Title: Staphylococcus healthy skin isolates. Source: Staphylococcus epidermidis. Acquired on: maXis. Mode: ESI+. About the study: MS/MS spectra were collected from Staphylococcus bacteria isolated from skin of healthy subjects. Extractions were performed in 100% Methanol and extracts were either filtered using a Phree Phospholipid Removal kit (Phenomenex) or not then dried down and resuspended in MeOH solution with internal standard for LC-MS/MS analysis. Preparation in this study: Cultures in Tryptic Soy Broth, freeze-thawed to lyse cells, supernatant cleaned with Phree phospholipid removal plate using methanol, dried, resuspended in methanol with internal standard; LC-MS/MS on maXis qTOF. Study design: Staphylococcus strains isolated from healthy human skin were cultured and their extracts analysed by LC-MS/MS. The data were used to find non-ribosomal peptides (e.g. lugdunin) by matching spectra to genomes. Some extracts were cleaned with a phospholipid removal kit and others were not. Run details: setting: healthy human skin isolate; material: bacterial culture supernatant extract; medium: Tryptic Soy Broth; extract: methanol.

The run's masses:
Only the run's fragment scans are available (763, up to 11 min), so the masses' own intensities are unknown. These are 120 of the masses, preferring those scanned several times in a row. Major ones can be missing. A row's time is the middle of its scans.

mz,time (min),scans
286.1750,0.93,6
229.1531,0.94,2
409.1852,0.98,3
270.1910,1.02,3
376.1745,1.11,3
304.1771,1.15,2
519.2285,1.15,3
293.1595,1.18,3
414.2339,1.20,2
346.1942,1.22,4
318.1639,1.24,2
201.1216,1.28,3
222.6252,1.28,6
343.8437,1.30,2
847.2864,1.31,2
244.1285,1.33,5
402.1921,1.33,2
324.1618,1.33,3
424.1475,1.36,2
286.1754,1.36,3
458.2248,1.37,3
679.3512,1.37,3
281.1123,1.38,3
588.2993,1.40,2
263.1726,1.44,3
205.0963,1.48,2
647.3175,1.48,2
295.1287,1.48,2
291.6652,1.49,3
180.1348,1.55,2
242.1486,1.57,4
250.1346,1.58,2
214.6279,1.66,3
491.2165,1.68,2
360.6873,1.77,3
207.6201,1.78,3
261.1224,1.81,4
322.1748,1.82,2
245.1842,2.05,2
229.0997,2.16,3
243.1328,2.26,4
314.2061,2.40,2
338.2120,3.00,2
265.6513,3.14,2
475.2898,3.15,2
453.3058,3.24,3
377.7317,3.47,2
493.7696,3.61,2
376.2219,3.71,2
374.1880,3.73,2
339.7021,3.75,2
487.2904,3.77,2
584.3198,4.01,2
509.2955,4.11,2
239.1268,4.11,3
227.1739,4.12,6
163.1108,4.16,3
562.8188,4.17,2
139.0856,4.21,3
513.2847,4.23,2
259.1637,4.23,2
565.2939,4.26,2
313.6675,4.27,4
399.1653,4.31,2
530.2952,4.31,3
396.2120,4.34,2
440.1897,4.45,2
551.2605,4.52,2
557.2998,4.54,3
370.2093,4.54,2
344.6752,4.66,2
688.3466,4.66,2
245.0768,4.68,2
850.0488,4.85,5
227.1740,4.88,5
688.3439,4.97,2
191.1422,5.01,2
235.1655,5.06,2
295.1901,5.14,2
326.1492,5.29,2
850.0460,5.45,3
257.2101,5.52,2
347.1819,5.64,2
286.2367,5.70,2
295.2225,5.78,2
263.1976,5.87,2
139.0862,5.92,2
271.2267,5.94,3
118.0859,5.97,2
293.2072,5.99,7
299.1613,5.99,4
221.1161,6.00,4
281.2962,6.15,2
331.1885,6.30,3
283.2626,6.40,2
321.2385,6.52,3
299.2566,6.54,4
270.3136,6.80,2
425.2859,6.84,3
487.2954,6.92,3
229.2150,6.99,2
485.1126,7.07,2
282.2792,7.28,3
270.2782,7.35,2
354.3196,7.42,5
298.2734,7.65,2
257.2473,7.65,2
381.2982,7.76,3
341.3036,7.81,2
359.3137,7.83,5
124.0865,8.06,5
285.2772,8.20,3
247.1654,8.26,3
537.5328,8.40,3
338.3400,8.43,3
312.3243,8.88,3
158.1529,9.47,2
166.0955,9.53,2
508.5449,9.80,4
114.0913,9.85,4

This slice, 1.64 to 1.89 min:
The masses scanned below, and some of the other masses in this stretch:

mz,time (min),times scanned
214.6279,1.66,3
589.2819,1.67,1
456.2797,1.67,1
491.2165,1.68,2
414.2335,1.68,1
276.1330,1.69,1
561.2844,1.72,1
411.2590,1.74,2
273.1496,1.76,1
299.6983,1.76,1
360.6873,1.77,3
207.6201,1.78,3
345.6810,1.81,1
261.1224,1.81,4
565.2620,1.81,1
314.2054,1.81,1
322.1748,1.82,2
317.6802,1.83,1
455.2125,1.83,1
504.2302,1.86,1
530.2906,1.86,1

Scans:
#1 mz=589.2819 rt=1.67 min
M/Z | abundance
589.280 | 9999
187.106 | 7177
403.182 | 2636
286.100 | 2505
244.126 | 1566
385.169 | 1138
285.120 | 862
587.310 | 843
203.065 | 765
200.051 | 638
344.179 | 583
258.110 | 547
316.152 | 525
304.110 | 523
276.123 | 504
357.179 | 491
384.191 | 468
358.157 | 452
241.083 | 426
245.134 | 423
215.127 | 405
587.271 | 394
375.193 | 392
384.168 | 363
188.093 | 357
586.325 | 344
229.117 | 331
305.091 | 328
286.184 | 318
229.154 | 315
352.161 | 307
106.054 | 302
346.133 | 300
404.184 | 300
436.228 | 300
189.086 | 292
Tentative composition C24H41N6O11+.

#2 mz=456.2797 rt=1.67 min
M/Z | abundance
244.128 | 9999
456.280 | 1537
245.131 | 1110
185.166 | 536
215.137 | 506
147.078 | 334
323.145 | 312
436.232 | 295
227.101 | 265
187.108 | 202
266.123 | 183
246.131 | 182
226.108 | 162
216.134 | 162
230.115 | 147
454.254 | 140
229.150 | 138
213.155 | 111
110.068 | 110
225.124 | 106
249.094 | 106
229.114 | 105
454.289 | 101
Likely formula C21H37N5O6 ([M+H]+, ion C21H38N5O6+).
Ranked candidates for C21H37N5O6 [M+H]+: CCC(C)C(N)C(=O)NC(C(=O)N1CCCC1C(=O)NC(CCC(N)=O)C(=O)O)C(C)C (in silico): 0.06; CC(C)CC(N)C(=O)NC(C(=O)N1CCCC1C(=O)NC(CCC(N)=O)C(=O)O)C(C)C (in silico): 0.04; other: 0.90

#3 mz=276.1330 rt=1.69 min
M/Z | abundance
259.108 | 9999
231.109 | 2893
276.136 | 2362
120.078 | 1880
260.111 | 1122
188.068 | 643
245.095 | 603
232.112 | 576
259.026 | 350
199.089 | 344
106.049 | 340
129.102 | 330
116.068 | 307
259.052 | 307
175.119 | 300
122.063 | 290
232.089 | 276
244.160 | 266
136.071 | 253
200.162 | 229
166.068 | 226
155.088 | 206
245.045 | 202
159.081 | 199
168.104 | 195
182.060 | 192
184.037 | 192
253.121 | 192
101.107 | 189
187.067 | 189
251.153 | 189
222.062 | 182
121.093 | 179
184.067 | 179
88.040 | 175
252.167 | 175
Neutral losses: NH3 to 259.108. Ion formula C14H18N3O3+; adduct and structure open. This scan alone may not settle the call.

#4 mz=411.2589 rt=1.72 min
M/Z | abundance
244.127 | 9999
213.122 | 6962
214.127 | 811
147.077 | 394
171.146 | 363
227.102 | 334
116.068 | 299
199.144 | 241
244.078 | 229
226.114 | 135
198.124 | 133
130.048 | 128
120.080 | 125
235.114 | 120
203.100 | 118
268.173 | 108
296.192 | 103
Likely CC(C)C(N)C(=O)NC(C(=O)N1CCCC1C(=O)N1CCCC1C(=O)O)C(C)C or a close isomer (C20H34N4O5, [M+H]+).

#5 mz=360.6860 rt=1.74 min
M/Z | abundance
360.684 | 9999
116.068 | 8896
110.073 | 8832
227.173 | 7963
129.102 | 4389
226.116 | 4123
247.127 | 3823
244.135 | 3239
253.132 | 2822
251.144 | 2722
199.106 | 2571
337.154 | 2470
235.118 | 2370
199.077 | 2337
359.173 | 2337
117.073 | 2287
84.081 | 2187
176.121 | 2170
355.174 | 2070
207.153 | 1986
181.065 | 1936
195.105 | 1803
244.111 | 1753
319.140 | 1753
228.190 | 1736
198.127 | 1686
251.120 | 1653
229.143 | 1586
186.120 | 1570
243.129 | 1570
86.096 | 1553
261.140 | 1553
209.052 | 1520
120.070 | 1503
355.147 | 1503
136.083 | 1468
Fragments with one fitting formula: 86.096 C5H12N+, 84.081 C5H10N+. Often a marker: 86.096 (leucine or isoleucine immonium), 84.081 (lysine or pipecolate immonium); isomers are possible.

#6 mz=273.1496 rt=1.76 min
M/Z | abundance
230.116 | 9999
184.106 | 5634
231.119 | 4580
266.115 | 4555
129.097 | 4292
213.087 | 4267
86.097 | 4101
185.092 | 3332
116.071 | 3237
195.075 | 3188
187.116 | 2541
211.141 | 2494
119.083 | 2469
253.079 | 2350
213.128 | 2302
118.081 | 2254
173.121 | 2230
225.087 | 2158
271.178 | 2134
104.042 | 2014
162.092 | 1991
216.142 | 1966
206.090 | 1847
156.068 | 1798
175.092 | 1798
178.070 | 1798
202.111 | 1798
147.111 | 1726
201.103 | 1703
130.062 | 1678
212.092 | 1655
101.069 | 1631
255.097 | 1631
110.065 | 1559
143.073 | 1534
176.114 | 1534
Neutral losses: C2H4O2 to 213.128. Fragments with one fitting formula: 147.111 C6H15N2O2+, 101.069 C4H9N2O+, 86.097 C5H12N+. Often a marker: 86.097 (leucine or isoleucine immonium); isomers are possible.

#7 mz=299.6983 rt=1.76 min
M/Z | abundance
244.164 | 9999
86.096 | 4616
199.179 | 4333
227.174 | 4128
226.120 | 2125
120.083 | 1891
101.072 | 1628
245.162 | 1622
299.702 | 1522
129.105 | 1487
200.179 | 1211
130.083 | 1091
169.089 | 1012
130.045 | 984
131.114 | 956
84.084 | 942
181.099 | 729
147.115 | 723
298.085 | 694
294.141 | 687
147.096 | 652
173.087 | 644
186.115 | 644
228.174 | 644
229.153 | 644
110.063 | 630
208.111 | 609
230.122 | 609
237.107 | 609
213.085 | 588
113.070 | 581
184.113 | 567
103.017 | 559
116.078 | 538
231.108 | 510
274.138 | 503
Fragments with one fitting formula: 86.096 C5H12N+. Often a marker: 86.096 (leucine or isoleucine immonium); isomers are possible.

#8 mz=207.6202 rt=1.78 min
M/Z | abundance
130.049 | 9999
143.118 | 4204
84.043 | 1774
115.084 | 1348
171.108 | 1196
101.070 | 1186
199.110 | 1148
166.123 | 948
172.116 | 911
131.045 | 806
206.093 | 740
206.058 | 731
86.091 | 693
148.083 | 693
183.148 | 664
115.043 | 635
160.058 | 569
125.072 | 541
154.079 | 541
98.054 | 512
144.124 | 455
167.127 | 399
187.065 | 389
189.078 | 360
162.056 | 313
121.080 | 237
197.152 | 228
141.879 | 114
Not annotated.

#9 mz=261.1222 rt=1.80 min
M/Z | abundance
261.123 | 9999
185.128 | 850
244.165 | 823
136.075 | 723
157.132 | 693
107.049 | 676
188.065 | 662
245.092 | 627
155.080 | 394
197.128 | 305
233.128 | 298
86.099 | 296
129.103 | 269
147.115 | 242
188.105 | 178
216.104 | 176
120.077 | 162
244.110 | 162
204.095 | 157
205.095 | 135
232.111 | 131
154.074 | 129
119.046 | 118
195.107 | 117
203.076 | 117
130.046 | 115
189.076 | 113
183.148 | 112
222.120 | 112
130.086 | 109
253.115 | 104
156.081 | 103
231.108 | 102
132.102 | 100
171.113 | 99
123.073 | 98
Neutral losses: CO to 233.128. Ion formula C14H17N2O3+; adduct and structure open.

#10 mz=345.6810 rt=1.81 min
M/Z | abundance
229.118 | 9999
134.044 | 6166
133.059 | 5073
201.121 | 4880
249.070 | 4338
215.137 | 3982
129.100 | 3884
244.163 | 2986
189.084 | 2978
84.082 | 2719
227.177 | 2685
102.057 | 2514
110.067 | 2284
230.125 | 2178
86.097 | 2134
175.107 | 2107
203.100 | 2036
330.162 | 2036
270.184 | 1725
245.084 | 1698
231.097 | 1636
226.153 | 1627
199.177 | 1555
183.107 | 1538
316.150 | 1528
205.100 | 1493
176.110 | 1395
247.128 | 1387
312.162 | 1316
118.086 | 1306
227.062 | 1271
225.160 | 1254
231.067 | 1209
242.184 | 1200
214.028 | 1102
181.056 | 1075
Fragments with one fitting formula: 118.086 C5H12NO2+, 86.097 C5H12N+, 84.082 C5H10N+. Often a marker: 86.097 (leucine or isoleucine immonium), 84.082 (lysine or pipecolate immonium); isomers are possible.

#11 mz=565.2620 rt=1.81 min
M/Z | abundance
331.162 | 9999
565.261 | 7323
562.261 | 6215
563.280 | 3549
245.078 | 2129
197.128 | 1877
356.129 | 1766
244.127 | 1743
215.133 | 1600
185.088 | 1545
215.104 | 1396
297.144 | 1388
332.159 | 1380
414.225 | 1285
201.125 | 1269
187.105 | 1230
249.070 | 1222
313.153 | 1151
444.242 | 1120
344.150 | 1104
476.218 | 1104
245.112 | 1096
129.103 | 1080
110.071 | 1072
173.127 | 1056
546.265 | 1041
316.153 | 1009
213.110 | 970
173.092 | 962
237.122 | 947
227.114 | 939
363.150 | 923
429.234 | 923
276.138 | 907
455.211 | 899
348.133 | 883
Likely formula C25H36N6O9 ([M+H]+, ion C25H37N6O9+). This scan alone may not settle the call.

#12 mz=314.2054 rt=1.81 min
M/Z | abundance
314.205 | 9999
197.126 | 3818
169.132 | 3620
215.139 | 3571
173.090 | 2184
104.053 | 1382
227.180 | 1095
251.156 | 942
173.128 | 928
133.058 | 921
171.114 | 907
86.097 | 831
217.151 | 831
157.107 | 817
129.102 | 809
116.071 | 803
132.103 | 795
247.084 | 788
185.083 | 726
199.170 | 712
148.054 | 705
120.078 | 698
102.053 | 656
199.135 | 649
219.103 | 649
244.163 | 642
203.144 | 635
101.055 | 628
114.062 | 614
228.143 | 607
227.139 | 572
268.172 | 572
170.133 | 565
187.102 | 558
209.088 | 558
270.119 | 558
Likely formula C15H27N3O4 ([M+H]+, ion C15H28N3O4+). This scan alone may not settle the call.
Ranked candidates for C15H27N3O4 [M+H]+: Pro-Val-Val, CC(C)C(NC(=O)C(NC(=O)C1CCCN1)C(C)C)C(=O)O: 0.42; Val-Pro-Val, CC(C)C(N)C(=O)N1CCCC1C(=O)NC(C(=O)O)C(C)C: 0.04; other: 0.54

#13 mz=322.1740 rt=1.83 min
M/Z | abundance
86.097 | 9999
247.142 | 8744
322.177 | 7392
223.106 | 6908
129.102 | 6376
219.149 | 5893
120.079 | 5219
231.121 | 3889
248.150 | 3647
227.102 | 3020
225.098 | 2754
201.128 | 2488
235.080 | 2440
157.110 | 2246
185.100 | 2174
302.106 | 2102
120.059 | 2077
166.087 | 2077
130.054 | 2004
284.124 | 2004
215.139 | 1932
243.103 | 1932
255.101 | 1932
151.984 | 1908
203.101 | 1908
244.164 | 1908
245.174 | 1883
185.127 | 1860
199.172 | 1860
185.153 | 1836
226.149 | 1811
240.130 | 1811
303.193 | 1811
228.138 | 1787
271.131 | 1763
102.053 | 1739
Neutral losses: C2H5NO2 to 247.142. Tentatively Val-Phe-Gly, CC(C)C(N)C(=O)NC(Cc1ccccc1)C(=O)NCC(=O)O or a related isomer (C16H23N3O4, [M+H]+). This scan alone may not settle the call.

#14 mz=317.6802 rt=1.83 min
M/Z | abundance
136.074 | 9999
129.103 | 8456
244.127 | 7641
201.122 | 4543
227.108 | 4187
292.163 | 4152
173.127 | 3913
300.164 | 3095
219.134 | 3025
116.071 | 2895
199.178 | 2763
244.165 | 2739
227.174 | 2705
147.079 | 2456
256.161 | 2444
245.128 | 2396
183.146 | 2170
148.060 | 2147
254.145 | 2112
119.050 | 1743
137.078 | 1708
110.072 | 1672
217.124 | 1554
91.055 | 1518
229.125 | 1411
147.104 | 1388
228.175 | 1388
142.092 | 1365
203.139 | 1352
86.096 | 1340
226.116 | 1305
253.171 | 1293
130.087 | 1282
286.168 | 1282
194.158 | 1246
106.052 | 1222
Fragments with one fitting formula: 116.071 C5H10NO2+, 86.096 C5H12N+.

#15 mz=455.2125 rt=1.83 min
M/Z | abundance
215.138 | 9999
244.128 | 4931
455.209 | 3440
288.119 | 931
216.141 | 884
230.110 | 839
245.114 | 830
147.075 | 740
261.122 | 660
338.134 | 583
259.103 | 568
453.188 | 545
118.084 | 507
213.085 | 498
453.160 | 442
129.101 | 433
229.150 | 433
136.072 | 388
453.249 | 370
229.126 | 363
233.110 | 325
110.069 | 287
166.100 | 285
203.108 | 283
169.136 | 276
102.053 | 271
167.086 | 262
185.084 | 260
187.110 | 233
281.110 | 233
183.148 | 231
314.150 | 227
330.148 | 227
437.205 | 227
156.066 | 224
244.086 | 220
Likely formula C20H30N4O8 ([M+H]+, ion C20H31N4O8+).
Ranked candidates: CC(C)C(NC(=O)C1CCCN1C(=O)C(CCC(=O)O)NC(=O)C1CCC(=O)N1)C(=O)O as [M+H]+ (in silico): 0.16; CC(C)C(NC(=O)C1CCCN1C(=O)C(CCC(=O)O)NC(=O)C(N)CCC(=O)O)C(=O)O as [M+H-H2O]+ (in silico): 0.03; other: 0.81

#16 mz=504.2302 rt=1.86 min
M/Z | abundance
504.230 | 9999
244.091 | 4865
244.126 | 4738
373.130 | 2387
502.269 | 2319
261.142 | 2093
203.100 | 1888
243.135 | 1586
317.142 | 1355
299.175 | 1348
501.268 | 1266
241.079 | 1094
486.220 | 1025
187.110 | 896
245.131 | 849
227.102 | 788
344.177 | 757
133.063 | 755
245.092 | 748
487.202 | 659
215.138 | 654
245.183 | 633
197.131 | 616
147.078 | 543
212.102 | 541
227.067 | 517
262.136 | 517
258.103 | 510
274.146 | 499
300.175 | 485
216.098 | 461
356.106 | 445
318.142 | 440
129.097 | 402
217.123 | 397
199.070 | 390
Neutral losses: NH3 to 487.202, H2O to 486.220. Formula candidates: C25H34N3O8+, score 0.19.

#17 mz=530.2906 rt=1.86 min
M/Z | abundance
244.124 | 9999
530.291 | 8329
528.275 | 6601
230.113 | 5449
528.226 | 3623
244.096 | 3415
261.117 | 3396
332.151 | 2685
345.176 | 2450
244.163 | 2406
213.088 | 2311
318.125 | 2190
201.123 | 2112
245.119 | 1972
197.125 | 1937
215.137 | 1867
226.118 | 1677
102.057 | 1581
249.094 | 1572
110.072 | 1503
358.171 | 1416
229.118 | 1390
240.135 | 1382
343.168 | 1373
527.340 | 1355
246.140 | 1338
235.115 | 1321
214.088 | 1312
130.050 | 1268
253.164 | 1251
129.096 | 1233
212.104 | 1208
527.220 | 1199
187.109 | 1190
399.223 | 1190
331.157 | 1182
Likely formula C22H39N7O8 ([M+H]+, ion C22H40N7O8+). This scan alone may not settle the call.
Ranked candidates for C22H39N7O8 [M+H]+: CCC(C)C(N)C(=O)NCC(=O)NC(C(=O)NC(CC(N)=O)C(=O)NC(CCC(N)=O)C(=O)O)C(C)C: 0.15; CC(C)CC(N)C(=O)NCC(=O)NC(C(=O)NC(CC(N)=O)C(=O)NC(CCC(N)=O)C(=O)O)C(C)C (in silico): 0.03; other: 0.82

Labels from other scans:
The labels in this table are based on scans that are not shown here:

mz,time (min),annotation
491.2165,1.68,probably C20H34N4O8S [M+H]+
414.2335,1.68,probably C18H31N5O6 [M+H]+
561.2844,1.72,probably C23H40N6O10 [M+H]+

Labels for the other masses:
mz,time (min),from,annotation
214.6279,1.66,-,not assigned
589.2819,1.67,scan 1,tentatively C24H41N6O11+
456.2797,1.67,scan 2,probably C21H37N5O6 [M+H]+
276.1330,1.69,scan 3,probably C14H18N3O3+
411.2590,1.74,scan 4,"likely CC(C)C(N)C(=O)NC(C(=O)N1CCCC1C(=O)N1CCCC1C(=O)O)C(C)C or an isomer, C20H34N4O5 [M+H]+"
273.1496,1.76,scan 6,not assigned
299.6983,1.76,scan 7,not assigned
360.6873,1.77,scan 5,not assigned
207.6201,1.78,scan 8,not assigned
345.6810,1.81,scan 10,not assigned
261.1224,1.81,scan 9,probably C14H17N2O3+
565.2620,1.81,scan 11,probably C25H36N6O9 [M+H]+
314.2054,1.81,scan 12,probably C15H27N3O4 [M+H]+
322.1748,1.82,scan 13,"tentatively Val-Phe-Gly or an isomer, C16H23N3O4 [M+H]+"
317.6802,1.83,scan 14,not assigned
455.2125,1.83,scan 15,probably C20H30N4O8 [M+H]+
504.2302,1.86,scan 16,not assigned
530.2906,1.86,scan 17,probably C22H39N7O8 [M+H]+